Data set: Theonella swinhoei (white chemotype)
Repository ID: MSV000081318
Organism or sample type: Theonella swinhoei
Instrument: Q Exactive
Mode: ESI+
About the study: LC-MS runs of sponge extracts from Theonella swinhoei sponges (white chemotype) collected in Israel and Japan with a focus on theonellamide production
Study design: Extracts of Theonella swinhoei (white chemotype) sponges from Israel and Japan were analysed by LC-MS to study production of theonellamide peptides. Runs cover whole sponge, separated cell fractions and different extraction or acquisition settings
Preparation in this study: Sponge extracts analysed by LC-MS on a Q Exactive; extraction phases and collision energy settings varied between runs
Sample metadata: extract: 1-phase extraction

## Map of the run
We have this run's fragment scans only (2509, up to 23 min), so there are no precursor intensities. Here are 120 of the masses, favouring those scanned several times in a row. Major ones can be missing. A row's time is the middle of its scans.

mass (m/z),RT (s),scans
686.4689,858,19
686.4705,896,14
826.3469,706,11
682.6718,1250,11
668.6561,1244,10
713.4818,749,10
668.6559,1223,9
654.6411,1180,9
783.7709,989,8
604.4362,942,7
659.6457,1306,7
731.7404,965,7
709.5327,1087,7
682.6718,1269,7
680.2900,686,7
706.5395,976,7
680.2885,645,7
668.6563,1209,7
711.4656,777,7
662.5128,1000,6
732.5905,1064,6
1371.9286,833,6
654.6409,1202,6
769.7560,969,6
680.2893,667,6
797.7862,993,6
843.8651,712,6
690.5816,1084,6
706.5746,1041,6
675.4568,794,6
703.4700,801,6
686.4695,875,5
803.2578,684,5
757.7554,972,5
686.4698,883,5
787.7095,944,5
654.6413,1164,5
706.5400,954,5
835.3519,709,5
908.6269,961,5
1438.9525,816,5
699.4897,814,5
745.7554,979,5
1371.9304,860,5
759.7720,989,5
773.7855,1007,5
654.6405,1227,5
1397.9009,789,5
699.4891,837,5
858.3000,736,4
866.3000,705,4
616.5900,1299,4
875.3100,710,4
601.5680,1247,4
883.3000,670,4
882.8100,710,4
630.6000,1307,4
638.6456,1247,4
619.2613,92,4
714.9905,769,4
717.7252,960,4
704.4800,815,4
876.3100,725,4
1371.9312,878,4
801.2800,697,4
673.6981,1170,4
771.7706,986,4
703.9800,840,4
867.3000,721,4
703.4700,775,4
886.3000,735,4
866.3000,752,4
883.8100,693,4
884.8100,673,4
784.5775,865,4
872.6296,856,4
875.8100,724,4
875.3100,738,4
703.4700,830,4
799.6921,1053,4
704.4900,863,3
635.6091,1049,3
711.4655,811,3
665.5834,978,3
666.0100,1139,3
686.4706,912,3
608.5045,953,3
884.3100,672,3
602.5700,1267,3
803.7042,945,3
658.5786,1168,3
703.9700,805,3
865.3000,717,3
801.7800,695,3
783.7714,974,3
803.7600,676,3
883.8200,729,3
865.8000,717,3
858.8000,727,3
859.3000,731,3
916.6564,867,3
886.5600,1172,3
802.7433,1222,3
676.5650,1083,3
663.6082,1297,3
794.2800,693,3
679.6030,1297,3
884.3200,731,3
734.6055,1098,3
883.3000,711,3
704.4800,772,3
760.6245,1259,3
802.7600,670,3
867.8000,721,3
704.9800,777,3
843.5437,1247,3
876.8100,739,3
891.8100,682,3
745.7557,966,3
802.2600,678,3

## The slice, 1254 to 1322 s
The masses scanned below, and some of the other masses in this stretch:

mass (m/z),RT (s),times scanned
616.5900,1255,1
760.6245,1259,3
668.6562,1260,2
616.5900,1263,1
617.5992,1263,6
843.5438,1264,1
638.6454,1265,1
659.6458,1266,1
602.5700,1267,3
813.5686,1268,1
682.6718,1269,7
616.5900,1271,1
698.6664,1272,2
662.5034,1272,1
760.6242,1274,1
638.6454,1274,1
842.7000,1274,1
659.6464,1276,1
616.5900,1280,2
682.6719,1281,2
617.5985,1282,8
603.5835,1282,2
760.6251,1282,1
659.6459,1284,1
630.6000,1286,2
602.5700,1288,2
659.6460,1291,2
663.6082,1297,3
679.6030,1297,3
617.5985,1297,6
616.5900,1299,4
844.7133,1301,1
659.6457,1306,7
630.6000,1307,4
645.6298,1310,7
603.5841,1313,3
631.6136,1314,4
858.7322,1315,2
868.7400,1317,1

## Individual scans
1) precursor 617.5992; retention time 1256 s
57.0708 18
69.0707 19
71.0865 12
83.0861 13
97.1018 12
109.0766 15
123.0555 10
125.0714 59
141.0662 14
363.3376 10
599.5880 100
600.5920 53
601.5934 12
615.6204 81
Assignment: Fragments with one fitting formula: 141.0662 C6H9N2O2+, 125.0714 C6H9N2O+, 109.0766 C6H9N2+, 97.1018 C7H13+, 83.0861 C6H11+, 71.0865 C5H11+, 69.0707 C5H9+.

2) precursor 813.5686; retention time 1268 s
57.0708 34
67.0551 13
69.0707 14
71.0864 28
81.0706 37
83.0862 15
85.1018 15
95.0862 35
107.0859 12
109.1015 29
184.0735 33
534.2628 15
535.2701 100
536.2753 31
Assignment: Fragments with one fitting formula: 109.1015 C8H13+, 107.0859 C8H11+, 95.0862 C7H11+, 85.1018 C6H13+, 83.0862 C6H11+, 81.0706 C6H9+, 71.0864 C5H11+, 69.0707 C5H9+, 67.0551 C5H7+, 57.0708 C4H9+.

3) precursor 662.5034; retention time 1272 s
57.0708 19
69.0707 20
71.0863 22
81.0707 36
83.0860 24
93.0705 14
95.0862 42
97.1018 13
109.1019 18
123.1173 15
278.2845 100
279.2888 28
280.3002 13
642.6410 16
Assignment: Fragments with one fitting formula: 123.1173 C9H15+, 109.1019 C8H13+, 97.1018 C7H13+, 95.0862 C7H11+, 93.0705 C7H9+, 83.0860 C6H11+, 81.0707 C6H9+, 71.0863 C5H11+, 69.0707 C5H9+, 57.0708 C4H9+. Formula candidates: C45H64N3O+ 0.12.

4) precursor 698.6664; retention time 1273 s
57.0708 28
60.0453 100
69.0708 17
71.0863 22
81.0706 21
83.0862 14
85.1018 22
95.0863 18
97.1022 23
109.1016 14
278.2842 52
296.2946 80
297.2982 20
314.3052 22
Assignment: Probably Cer 43:0;O4, C43H87NO5, as [M+H]+.
Peaks: m/z 57.0708 C4H9+ | m/z 60.0453 C2H6NO+ | m/z 69.0708 C5H9+ | m/z 71.0863 C5H11+ | m/z 81.0706 C6H9+ | m/z 83.0862 C6H11+ | m/z 85.1018 C6H13+ | m/z 95.0863 C7H11+ | m/z 97.1022 C7H13+ | m/z 109.1016 C8H13+ | m/z 278.2842 C19H36N+ | m/z 296.2946 C19H38NO+ | m/z 314.3052 C19H40NO2+

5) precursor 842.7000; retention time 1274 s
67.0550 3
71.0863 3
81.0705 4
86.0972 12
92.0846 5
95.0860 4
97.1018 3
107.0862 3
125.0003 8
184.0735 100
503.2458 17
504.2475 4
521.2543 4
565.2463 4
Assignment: Formula only (level 4): ion C49H97NO7P+; adduct uncertain.
Peaks: m/z 81.0705 C6H9+ | m/z 86.0972 C5H12N+ | m/z 95.0860 C7H11+ | m/z 125.0003 C2H6O4P+ | m/z 184.0735 C5H15NO4P+

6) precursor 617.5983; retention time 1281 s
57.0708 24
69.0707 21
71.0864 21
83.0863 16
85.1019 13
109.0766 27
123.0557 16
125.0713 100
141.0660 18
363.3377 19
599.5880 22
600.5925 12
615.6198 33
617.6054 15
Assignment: Fragments with one fitting formula: 141.0660 C6H9N2O2+, 125.0713 C6H9N2O+, 123.0557 C6H7N2O+, 109.0766 C6H9N2+, 85.1019 C6H13+, 83.0863 C6H11+, 71.0864 C5H11+, 69.0707 C5H9+, 57.0708 C4H9+.

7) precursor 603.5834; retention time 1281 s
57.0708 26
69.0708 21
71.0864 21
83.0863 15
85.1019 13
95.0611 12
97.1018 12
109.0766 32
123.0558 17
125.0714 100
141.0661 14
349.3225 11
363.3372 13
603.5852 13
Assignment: Fragments with one fitting formula: 141.0661 C6H9N2O2+, 125.0714 C6H9N2O+, 123.0558 C6H7N2O+, 109.0766 C6H9N2+, 97.1018 C7H13+, 95.0611 C5H7N2+, 85.1019 C6H13+, 83.0863 C6H11+, 71.0864 C5H11+, 69.0708 C5H9+. Formula candidates: C39H75N2O2+ 0.24.

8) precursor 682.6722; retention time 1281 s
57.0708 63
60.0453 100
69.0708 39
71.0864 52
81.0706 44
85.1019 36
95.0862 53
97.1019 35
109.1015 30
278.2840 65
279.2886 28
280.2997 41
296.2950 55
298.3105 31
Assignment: Lipid Cer 43:0;O3 (C43H87NO4, [M+H]+); chains and positions are not fixed.
Peaks: m/z 57.0708 C4H9+ | m/z 60.0453 C2H6NO+ | m/z 69.0708 C5H9+ | m/z 71.0864 C5H11+ | m/z 81.0706 C6H9+ | m/z 85.1019 C6H13+ | m/z 95.0862 C7H11+ | m/z 97.1019 C7H13+ | m/z 109.1015 C8H13+ | m/z 296.2950 C19H38NO+ | m/z 298.3105 C19H40NO+

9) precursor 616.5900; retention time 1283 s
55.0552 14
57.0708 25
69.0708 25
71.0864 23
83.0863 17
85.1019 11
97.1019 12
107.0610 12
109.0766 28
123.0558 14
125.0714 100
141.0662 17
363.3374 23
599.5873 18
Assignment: Fragments with one fitting formula: 141.0662 C6H9N2O2+, 125.0714 C6H9N2O+, 123.0558 C6H7N2O+, 109.0766 C6H9N2+, 107.0610 C6H7N2+, 97.1019 C7H13+, 85.1019 C6H13+, 83.0863 C6H11+, 71.0864 C5H11+, 69.0708 C5H9+, 57.0708 C4H9+.

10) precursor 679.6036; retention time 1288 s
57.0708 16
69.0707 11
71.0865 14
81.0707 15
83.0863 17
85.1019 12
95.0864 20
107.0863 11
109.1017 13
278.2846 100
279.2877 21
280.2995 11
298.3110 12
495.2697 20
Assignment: Fragments with one fitting formula: 109.1017 C8H13+, 107.0863 C8H11+, 95.0864 C7H11+, 85.1019 C6H13+, 83.0863 C6H11+, 81.0707 C6H9+, 71.0865 C5H11+, 69.0707 C5H9+.

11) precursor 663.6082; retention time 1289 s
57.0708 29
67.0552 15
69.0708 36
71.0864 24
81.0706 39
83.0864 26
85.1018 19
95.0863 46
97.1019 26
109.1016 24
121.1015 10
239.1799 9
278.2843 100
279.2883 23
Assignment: Fragments with one fitting formula: 109.1016 C8H13+, 97.1019 C7H13+, 95.0863 C7H11+, 85.1018 C6H13+, 83.0864 C6H11+, 81.0706 C6H9+, 71.0864 C5H11+, 69.0708 C5H9+, 67.0552 C5H7+, 57.0708 C4H9+.

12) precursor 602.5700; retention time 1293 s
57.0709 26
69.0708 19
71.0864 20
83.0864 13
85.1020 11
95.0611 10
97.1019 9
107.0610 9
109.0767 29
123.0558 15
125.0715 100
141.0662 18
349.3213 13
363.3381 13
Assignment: Fragments with one fitting formula: 141.0662 C6H9N2O2+, 125.0715 C6H9N2O+, 123.0558 C6H7N2O+, 109.0767 C6H9N2+, 107.0610 C6H7N2+, 97.1019 C7H13+, 95.0611 C5H7N2+, 85.1020 C6H13+, 83.0864 C6H11+, 71.0864 C5H11+, 69.0708 C5H9+.

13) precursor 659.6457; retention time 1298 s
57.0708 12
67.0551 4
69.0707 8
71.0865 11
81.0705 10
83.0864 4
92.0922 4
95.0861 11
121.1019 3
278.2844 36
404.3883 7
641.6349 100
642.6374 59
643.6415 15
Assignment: Fragments with one fitting formula: 95.0861 C7H11+, 81.0705 C6H9+, 71.0865 C5H11+, 69.0707 C5H9+, 57.0708 C4H9+.

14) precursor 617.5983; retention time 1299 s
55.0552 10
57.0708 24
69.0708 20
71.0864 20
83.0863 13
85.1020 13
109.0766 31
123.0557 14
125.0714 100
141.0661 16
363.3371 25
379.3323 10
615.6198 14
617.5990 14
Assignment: Best formula C40H76N2O2 as [M+H]+; not identified further.
Peaks: m/z 55.0552 C4H7+ | m/z 57.0708 C4H9+ | m/z 69.0708 C5H9+ | m/z 71.0864 C5H11+ | m/z 83.0863 C6H11+ | m/z 85.1020 C6H13+ | m/z 109.0766 C6H9N2+ | m/z 123.0557 C6H7N2O+ | m/z 125.0714 C6H9N2O+ | m/z 141.0661 C6H9N2O2+ | m/z 363.3371 C23H43N2O+ | m/z 379.3323 C23H43N2O2+ | m/z 617.5990 C40H77N2O2+ (precursor)

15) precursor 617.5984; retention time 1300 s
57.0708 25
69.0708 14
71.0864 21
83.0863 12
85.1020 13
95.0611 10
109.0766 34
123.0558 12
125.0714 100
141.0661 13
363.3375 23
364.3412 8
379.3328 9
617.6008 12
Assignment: Formula C40H76N2O2 ([M+H]+), rings plus double bonds: 4. No structure assigned.
Peaks: m/z 57.0708 C4H9+ | m/z 69.0708 C5H9+ | m/z 71.0864 C5H11+ | m/z 83.0863 C6H11+ | m/z 85.1020 C6H13+ | m/z 95.0611 C5H7N2+ | m/z 109.0766 C6H9N2+ | m/z 123.0558 C6H7N2O+ | m/z 125.0714 C6H9N2O+ | m/z 141.0661 C6H9N2O2+ | m/z 363.3375 C23H43N2O+ | m/z 379.3328 C23H43N2O2+ | m/z 617.6008 C40H77N2O2+ (precursor)

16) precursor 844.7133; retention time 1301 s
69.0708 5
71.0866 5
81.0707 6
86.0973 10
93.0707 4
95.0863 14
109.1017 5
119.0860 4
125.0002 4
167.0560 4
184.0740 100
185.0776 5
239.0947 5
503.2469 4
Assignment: Level 3: PC O-41:1 | C49H98NO7P | [M+H]+.
Peaks: m/z 69.0708 C5H9+ | m/z 71.0866 C5H11+ | m/z 81.0707 C6H9+ | m/z 86.0973 C5H12N+ | m/z 95.0863 C7H11+ | m/z 109.1017 C8H13+ | m/z 119.0860 C9H11+ | m/z 125.0002 C2H6O4P+ | m/z 184.0740 C5H15NO4P+

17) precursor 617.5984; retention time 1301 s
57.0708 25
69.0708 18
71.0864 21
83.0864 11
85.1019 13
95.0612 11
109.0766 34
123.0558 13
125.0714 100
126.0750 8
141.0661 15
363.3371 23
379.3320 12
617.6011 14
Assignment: Formula only (level 4): C40H76N2O2, [M+H]+.
Peaks: m/z 57.0708 C4H9+ | m/z 69.0708 C5H9+ | m/z 71.0864 C5H11+ | m/z 83.0864 C6H11+ | m/z 85.1019 C6H13+ | m/z 95.0612 C5H7N2+ | m/z 109.0766 C6H9N2+ | m/z 123.0558 C6H7N2O+ | m/z 125.0714 C6H9N2O+ | m/z 141.0661 C6H9N2O2+ | m/z 363.3371 C23H43N2O+ | m/z 379.3320 C23H43N2O2+ | m/z 617.6011 C40H77N2O2+ (precursor)

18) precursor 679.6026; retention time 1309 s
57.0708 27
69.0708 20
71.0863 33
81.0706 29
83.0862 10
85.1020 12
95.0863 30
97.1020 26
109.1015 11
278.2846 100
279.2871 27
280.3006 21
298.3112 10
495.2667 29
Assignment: Fragments with one fitting formula: 109.1015 C8H13+, 97.1020 C7H13+, 95.0863 C7H11+, 85.1020 C6H13+, 83.0862 C6H11+, 81.0706 C6H9+, 71.0863 C5H11+, 69.0708 C5H9+, 57.0708 C4H9+.

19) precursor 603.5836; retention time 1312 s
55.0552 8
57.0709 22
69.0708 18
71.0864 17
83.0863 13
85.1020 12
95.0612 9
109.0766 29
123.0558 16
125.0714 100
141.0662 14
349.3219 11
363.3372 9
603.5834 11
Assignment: Fragments with one fitting formula: 141.0662 C6H9N2O2+, 125.0714 C6H9N2O+, 123.0558 C6H7N2O+, 109.0766 C6H9N2+, 95.0612 C5H7N2+, 85.1020 C6H13+, 83.0863 C6H11+, 71.0864 C5H11+, 69.0708 C5H9+. Formula candidates: C39H75N2O2+ 0.20.

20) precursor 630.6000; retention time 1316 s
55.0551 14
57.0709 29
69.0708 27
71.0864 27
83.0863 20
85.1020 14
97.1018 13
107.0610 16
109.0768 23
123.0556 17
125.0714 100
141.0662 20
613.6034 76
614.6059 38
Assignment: Fragments with one fitting formula: 141.0662 C6H9N2O2+, 125.0714 C6H9N2O+, 123.0556 C6H7N2O+, 109.0768 C6H9N2+, 107.0610 C6H7N2+, 97.1018 C7H13+, 85.1020 C6H13+, 83.0863 C6H11+, 71.0864 C5H11+, 69.0708 C5H9+, 55.0551 C4H7+.

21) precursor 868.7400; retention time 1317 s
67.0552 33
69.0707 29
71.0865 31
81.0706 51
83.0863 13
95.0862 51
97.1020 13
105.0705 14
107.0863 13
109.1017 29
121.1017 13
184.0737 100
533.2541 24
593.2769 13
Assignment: Fragments with one fitting formula: 109.1017 C8H13+, 107.0863 C8H11+, 105.0705 C8H9+, 97.1020 C7H13+, 95.0862 C7H11+, 83.0863 C6H11+, 81.0706 C6H9+, 71.0865 C5H11+, 69.0707 C5H9+, 67.0552 C5H7+.

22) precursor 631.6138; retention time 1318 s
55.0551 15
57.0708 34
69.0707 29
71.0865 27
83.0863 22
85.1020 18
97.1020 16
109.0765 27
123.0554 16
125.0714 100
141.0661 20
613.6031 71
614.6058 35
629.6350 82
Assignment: Fragments with one fitting formula: 141.0661 C6H9N2O2+, 125.0714 C6H9N2O+, 109.0765 C6H9N2+, 97.1020 C7H13+, 85.1020 C6H13+, 83.0863 C6H11+, 71.0865 C5H11+, 69.0707 C5H9+, 55.0551 C4H7+.

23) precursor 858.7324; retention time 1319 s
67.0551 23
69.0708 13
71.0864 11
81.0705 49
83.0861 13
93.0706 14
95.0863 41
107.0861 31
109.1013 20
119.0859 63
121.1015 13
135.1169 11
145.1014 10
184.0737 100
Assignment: ether phosphatidylcholine; PC O-42:1; C50H100NO7P; [M+H]+. Only the total of carbons and double bonds is known.
Peaks: m/z 67.0551 C5H7+ | m/z 69.0708 C5H9+ | m/z 71.0864 C5H11+ | m/z 81.0705 C6H9+ | m/z 83.0861 C6H11+ | m/z 93.0706 C7H9+ | m/z 95.0863 C7H11+ | m/z 107.0861 C8H11+ | m/z 109.1013 C8H13+ | m/z 119.0859 C9H11+ | m/z 145.1014 C11H13+ | m/z 184.0737 C5H15NO4P+

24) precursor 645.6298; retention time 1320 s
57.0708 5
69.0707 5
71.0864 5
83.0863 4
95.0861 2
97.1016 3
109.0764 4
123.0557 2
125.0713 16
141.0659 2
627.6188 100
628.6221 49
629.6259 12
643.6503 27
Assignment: Fragments with one fitting formula: 125.0713 C6H9N2O+, 71.0864 C5H11+, 69.0707 C5H9+, 57.0708 C4H9+.

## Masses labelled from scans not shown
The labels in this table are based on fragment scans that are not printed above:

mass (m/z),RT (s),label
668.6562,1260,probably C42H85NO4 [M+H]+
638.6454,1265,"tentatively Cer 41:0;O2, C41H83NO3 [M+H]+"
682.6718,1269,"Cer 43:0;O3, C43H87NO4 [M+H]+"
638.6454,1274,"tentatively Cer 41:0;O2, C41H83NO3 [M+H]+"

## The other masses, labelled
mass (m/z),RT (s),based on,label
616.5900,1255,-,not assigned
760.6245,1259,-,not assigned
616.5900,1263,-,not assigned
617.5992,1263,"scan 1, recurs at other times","not assigned (perhaps background, or a peak's tail)"
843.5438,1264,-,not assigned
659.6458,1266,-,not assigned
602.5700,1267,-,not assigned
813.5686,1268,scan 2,not assigned
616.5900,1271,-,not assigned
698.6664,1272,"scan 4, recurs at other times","likely Cer 43:0;O4, C43H87NO5 [M+H]+ (perhaps background, or a peak's tail)"
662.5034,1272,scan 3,not assigned
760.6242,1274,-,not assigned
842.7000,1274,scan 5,C49H97NO7P+
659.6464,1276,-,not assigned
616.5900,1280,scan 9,not assigned
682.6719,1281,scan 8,"Cer 43:0;O3, C43H87NO4 [M+H]+"
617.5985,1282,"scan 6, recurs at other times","not assigned (perhaps background, or a peak's tail)"
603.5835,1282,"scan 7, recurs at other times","not assigned (perhaps background, or a peak's tail)"
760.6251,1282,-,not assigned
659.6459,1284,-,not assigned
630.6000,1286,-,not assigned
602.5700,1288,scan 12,not assigned
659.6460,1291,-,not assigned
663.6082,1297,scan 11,not assigned
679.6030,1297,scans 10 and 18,not assigned
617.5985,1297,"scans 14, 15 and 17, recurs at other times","probably C40H76N2O2 [M+H]+ (perhaps background, or a peak's tail)"
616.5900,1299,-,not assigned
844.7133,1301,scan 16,"PC O-41:1, C49H98NO7P [M+H]+"
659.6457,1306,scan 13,not assigned
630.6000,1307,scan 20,not assigned
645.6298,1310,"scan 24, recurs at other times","not assigned (perhaps background, or a peak's tail)"
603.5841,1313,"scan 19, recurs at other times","not assigned (perhaps background, or a peak's tail)"
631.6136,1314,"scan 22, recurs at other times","not assigned (perhaps background, or a peak's tail)"
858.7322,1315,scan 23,"PC O-42:1, C50H100NO7P [M+H]+"
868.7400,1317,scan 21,not assigned